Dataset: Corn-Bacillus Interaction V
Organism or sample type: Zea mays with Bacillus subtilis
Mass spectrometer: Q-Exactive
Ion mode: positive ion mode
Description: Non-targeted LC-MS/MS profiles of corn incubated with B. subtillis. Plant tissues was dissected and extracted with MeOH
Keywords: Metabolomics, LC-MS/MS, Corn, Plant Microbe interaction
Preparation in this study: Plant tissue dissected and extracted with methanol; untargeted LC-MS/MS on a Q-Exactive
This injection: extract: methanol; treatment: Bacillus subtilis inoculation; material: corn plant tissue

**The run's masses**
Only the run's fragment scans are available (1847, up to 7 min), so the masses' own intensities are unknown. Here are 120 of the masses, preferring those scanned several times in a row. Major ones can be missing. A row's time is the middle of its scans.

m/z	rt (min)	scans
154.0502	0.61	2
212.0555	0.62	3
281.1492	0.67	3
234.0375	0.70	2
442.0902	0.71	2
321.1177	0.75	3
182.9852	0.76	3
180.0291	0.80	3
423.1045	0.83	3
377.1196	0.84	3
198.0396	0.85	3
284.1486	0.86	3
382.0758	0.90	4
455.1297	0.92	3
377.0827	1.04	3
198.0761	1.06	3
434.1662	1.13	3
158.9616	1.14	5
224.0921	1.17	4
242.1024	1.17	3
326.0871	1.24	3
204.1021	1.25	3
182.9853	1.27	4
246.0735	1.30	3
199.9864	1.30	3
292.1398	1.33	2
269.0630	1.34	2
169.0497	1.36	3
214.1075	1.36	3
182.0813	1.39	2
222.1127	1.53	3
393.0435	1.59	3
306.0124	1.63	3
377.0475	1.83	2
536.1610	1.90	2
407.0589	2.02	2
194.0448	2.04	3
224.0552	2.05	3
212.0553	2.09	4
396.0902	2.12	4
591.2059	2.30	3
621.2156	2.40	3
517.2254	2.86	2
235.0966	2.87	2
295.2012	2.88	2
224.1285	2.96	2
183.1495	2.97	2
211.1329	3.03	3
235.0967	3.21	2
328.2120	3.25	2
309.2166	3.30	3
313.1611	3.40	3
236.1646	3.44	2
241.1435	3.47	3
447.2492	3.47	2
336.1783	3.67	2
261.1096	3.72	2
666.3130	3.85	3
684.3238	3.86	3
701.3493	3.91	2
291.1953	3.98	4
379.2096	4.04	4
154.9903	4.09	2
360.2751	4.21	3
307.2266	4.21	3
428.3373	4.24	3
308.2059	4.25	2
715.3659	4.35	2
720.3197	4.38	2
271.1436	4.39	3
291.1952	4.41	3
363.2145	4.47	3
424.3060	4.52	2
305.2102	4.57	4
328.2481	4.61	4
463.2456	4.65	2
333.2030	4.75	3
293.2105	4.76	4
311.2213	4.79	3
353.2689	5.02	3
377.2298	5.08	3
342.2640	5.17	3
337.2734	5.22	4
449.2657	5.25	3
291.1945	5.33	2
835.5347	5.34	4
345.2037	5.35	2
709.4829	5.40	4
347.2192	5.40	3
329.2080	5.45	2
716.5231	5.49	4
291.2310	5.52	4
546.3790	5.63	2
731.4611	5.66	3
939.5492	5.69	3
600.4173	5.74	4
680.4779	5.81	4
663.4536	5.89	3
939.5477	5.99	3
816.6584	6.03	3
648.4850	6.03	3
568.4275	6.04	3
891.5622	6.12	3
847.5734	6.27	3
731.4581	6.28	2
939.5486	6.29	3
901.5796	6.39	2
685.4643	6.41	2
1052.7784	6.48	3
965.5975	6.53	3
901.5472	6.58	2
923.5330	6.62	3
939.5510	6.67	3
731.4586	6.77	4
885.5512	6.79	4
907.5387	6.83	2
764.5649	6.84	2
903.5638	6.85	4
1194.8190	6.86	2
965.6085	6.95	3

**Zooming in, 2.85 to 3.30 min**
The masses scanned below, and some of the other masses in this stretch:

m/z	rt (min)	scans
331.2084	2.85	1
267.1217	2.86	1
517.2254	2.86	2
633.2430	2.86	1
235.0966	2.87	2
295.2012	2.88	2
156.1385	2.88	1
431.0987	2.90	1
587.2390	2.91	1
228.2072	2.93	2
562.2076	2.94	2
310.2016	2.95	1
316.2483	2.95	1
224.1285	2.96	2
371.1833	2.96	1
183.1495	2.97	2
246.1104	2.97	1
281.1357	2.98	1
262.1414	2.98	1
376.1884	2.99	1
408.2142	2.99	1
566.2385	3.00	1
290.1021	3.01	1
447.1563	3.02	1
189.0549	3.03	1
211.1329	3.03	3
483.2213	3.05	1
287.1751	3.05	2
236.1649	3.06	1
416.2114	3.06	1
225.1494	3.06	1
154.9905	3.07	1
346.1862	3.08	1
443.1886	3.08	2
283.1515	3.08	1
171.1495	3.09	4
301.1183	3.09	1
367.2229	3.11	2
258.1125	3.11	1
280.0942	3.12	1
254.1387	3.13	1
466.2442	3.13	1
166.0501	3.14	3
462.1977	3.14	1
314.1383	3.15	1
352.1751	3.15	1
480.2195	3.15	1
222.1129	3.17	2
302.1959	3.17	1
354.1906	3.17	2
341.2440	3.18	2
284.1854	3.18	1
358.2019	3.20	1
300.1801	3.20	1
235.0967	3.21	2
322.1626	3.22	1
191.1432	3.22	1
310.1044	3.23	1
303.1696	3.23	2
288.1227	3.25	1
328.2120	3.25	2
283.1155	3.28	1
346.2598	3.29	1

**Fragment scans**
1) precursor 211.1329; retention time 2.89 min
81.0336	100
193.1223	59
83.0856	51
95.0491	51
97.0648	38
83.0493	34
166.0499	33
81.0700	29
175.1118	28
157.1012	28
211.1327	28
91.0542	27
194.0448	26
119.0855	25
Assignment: Ion formula C12H19O3+; adduct and structure open. (p = 1.00).
Fragment ions:
- 81.0336 C5H5O+
- 81.0700 C6H9+
- 83.0493 C5H7O+
- 83.0856 C6H11+
- 91.0542 C7H7+
- 95.0491 C6H7O+
- 97.0648 C6H9O+
- 119.0855 C9H11+ (loss of C3H8O3)
- 157.1012 C12H13+ (loss of 3 H2O)
- 175.1118 C12H15O+ (loss of 2 H2O)
- 193.1223 C12H17O2+ (loss of H2O)
- 211.1327 C12H19O3+ (precursor)

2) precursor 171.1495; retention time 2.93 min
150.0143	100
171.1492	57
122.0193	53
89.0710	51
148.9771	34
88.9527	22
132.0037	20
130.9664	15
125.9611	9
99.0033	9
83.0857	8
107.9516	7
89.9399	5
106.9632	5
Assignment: Ion formula probably C9H19N2O+. The call may need more than this one scan. Some main peaks are unassigned, so the spectrum may be mixed.

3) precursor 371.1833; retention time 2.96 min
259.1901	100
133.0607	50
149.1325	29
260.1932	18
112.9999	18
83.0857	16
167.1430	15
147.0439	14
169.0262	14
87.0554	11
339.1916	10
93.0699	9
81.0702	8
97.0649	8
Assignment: Ion formula probably C20H28NaO5+. The call may need more than this one scan.

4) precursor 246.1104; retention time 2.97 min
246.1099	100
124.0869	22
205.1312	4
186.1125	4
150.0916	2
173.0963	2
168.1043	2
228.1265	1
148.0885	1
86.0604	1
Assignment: Ion formula probably C12H17NNaO3+. Another ion of the same compound would help confirm this.

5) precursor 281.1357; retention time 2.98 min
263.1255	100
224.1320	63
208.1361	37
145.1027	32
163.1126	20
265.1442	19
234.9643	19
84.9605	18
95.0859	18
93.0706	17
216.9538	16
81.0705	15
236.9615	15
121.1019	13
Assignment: Precursor loses H2O to 263.1255. Fragments with one fitting formula: 121.1019 C9H13+, 95.0859 C7H11+, 93.0706 C7H9+, 81.0705 C6H9+. No confident formula. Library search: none.

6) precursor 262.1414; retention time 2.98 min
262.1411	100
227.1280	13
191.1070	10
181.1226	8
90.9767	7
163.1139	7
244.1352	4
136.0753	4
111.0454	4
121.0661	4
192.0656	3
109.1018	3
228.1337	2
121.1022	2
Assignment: Ion formula C13H21NNaO3+; adduct and structure open. Another ion of the same compound would help confirm this. (p = 0.97).
Fragment ions:
- 109.1018 C8H13+
- 121.1022 C9H13+
- 136.0753 C8H10NO+
- 181.1226 C11H17O2+ (loss of C2H4NNaO)
- 191.1070 C12H15O2+
- 262.1411 C13H21NNaO3+ (precursor)

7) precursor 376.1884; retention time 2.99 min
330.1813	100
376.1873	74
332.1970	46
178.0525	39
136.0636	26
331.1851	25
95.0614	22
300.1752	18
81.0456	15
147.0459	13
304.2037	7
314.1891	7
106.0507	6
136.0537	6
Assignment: Precursor loses CO2 to 332.1970. Fragments with one fitting formula: 106.0507 C3H8NO3+, 81.0456 C4H5N2+. No confident formula. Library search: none.

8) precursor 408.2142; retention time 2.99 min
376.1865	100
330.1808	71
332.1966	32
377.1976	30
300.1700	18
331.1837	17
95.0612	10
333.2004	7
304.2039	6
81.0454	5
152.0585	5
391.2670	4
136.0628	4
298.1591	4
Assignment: Precursor loses CH4O to 376.1865. Fragments with one fitting formula: 95.0612 C5H7N2+, 81.0454 C4H5N2+. Tentative formulas, best first: C21H34N3OS2+ 0.10. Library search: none.

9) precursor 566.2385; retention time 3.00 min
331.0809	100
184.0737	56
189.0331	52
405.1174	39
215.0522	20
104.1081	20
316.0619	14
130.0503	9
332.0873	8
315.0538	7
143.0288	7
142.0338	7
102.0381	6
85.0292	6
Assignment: Fragments with one fitting formula: 130.0503 C5H8NO3+, 85.0292 C4H5O2+. No confident formula. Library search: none.

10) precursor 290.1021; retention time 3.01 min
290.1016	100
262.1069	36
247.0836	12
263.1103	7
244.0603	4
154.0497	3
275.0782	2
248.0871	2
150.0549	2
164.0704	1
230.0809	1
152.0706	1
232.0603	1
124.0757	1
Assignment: C15H16NO5+; most likely C15H15NO5 as [M+H]+. No structure assigned. (p = 0.78).
Fragment ions:
- 150.0549 C8H8NO2+
- 154.0497 C7H8NO3+
- 164.0704 C9H10NO2+
- 244.0603 C13H10NO4+ (loss of C2H6O)
- 247.0836 C13H13NO4+•
- 262.1069 C14H16NO4+ (loss of CO)
- 290.1016 C15H16NO5+ (precursor)

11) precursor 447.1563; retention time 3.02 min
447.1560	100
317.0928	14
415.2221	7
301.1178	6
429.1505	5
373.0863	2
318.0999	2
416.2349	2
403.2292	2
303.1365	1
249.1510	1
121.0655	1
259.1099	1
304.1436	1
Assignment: C20H28N2NaO6S+; most likely C20H28N2O6S as [M+Na]+. No structure assigned. A better scan would help confirm this. (p = 0.70).
Fragment ions:
- 121.0655 C8H9O+
- 249.1510 C12H25O3S+
- 317.0928 C14H18N2NaO3S+
- 447.1560 C20H28N2NaO6S+ (precursor)

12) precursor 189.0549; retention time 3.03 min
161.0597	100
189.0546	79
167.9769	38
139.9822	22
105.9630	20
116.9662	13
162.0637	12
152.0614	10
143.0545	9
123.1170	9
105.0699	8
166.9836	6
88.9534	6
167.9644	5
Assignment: Ion formula probably C11H9O3+. Possibly formed in the source.

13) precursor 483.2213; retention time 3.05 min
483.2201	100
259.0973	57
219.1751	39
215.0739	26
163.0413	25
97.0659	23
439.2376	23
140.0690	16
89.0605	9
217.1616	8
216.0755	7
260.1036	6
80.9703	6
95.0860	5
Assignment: Ion formula probably C22H36NaO10+. A better scan would help confirm this.

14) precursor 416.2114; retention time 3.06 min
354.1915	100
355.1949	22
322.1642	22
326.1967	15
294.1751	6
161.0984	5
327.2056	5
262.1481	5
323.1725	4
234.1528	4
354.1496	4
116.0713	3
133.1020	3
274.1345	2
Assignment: Tentative formulas, best first: C20H34NO6S+ 0.09. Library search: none.

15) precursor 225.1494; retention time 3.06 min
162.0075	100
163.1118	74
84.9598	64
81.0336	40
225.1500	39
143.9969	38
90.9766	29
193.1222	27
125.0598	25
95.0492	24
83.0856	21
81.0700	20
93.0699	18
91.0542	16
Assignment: C13H21O3+; most likely C13H20O3 as [M+H]+. No structure assigned.

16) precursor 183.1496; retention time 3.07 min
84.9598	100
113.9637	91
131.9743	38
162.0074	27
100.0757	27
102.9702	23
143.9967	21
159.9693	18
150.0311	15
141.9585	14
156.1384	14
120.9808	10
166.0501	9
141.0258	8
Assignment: Ion formula C10H19N2O+; adduct and structure open. A better scan would help confirm this. Some main peaks are unassigned, so the spectrum may be mixed.

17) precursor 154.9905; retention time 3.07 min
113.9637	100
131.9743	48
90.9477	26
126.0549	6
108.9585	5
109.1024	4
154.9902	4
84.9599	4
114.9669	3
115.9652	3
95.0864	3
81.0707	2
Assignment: Reads as inorganic or metal-containing ion. (p = 0.80)

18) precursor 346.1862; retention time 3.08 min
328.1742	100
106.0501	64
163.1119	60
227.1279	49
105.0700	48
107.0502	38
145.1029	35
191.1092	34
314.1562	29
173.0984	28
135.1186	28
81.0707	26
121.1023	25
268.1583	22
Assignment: Ion formula probably C16H28NO7+. (p = 0.88).
Fragment ions:
- 81.0707 C6H9+
- 105.0700 C8H9+
- 163.1119 C11H15O+
- 227.1279 C12H19O4+
- 328.1742 C16H26NO6+ (loss of H2O)

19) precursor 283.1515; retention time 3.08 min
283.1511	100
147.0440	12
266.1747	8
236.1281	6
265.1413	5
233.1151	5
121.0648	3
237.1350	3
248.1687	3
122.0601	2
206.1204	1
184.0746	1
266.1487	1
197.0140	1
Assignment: Ion formula C13H24NaO5+; adduct and structure open.

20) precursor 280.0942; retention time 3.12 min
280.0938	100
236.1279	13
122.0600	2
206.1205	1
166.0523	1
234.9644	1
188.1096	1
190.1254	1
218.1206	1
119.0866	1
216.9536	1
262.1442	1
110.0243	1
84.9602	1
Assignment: Ion formula C15H15NNaO3+; adduct and structure open. Another ion of the same compound would help confirm this.

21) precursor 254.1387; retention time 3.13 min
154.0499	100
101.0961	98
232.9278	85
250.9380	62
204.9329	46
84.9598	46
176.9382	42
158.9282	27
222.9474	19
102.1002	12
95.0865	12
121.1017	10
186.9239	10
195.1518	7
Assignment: C13H20NO4+; most likely C13H19NO4 as [M+H]+. No structure assigned. Some main peaks are unassigned, so the spectrum may be mixed.

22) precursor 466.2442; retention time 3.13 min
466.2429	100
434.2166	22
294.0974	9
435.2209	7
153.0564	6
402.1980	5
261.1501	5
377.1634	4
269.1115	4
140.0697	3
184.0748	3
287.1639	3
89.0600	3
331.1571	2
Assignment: Precursor loses CH4O to 434.2166. Fragments with one fitting formula: 89.0600 C4H9O2+. No confident formula. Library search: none.

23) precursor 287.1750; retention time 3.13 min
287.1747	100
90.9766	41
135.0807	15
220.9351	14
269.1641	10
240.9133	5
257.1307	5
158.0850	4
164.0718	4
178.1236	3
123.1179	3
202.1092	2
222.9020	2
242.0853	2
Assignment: Ion formula probably C17H23N2O2+. A better scan would help confirm this.

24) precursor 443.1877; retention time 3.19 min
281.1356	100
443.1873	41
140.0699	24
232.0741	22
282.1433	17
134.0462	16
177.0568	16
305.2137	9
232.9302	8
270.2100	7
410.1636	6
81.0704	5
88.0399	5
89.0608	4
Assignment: C19H32NaO10+; most likely C19H32O10 as [M+Na]+. No structure assigned. A better scan would help confirm this. (p = 0.88).
Fragment ions:
- 81.0704 C6H9+
- 232.0741 C13H12O4+•
- 281.1356 C13H22NaO5+
- 443.1873 C19H32NaO10+ (precursor)

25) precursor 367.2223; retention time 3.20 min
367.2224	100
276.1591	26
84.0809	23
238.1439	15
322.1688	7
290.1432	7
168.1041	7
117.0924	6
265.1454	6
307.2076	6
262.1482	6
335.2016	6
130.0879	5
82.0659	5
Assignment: Precursor loses C3H9NO2 to 276.1591. Fragments with one fitting formula: 84.0809 C5H10N+, 82.0659 C5H8N+. Tentative formulas, best first: C19H31N2O5+ 0.09. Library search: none.

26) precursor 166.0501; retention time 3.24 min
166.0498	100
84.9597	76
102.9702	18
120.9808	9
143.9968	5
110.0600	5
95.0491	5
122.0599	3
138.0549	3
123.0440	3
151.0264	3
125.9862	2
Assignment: Probably not a sample metabolite as such: calcium adduct ion, CaC2H12N3O3+. (p = 0.59)

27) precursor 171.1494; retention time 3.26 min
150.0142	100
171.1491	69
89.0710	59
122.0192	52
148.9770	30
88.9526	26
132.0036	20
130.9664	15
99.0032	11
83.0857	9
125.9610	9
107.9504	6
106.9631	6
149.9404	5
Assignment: Ion formula probably C9H19N2O+. The call may need more than this one scan. Some main peaks are unassigned, so the spectrum may be mixed.

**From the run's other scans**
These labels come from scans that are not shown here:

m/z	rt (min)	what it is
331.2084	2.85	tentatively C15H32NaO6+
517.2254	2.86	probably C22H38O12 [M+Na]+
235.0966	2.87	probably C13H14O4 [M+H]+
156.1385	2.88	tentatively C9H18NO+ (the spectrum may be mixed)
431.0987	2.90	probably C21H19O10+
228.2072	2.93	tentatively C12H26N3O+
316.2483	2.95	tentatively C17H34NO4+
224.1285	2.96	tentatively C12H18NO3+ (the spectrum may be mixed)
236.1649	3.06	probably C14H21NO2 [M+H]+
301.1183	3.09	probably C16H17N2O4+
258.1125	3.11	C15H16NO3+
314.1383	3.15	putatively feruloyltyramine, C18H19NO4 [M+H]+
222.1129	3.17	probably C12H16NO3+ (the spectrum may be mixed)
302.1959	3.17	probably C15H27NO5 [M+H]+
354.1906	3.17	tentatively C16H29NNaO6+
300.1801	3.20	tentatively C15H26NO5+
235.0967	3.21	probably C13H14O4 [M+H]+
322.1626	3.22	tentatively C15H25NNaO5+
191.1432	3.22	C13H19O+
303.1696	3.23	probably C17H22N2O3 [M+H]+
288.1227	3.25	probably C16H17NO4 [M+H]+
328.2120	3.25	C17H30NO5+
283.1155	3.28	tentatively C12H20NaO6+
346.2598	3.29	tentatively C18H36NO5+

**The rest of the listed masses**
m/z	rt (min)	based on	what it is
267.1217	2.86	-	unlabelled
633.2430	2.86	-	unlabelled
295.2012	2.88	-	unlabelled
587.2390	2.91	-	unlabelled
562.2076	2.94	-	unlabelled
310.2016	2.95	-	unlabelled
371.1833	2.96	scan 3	tentatively C20H28NaO5+
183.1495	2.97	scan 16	probably C10H19N2O+ (the spectrum may be mixed)
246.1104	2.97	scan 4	tentatively C12H17NNaO3+
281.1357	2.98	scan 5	unlabelled
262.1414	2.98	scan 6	probably C13H21NNaO3+
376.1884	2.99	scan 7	unlabelled
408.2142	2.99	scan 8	unlabelled
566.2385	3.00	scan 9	unlabelled
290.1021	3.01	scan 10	probably C15H15NO5 [M+H]+
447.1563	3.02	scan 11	probably C20H28N2O6S [M+Na]+
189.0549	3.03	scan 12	tentatively C11H9O3+
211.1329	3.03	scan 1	C12H19O3+
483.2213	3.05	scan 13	tentatively C22H36NaO10+
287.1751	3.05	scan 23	tentatively C17H23N2O2+
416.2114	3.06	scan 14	unlabelled
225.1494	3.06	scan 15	probably C13H20O3 [M+H]+
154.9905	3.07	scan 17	probably an inorganic or metal-containing ion
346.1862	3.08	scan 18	tentatively C16H28NO7+
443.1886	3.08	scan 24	probably C19H32O10 [M+Na]+
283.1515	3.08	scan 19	probably C13H24NaO5+
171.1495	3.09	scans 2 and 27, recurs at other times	tentatively C9H19N2O+ (the spectrum may be mixed) (perhaps background, or a peak's tail)
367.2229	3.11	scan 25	unlabelled
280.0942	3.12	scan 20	probably C15H15NNaO3+
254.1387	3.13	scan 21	probably C13H19NO4 [M+H]+ (the spectrum may be mixed)
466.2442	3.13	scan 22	unlabelled
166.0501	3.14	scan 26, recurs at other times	probably a calcium adduct ion (perhaps background, or a peak's tail)
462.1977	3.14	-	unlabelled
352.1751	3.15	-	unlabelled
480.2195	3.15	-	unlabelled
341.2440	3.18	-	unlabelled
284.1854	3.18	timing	probably [M+H-H2O]+ of the molecule that gives 302.1959 (C15H27NO5)
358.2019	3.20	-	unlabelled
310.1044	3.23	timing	probably [M+Na]+ of the molecule that gives 288.1227 (C16H17NO4)

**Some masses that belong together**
- At 3.17 min, 2 masses probably come from one molecule, C15H27NO5: 302.1959 [M+H]+ and 284.1854 [M+H-H2O]+.
- At 3.25 min, 2 masses probably come from one molecule, C16H17NO4: 288.1227 [M+H]+ and 310.1044 [M+Na]+.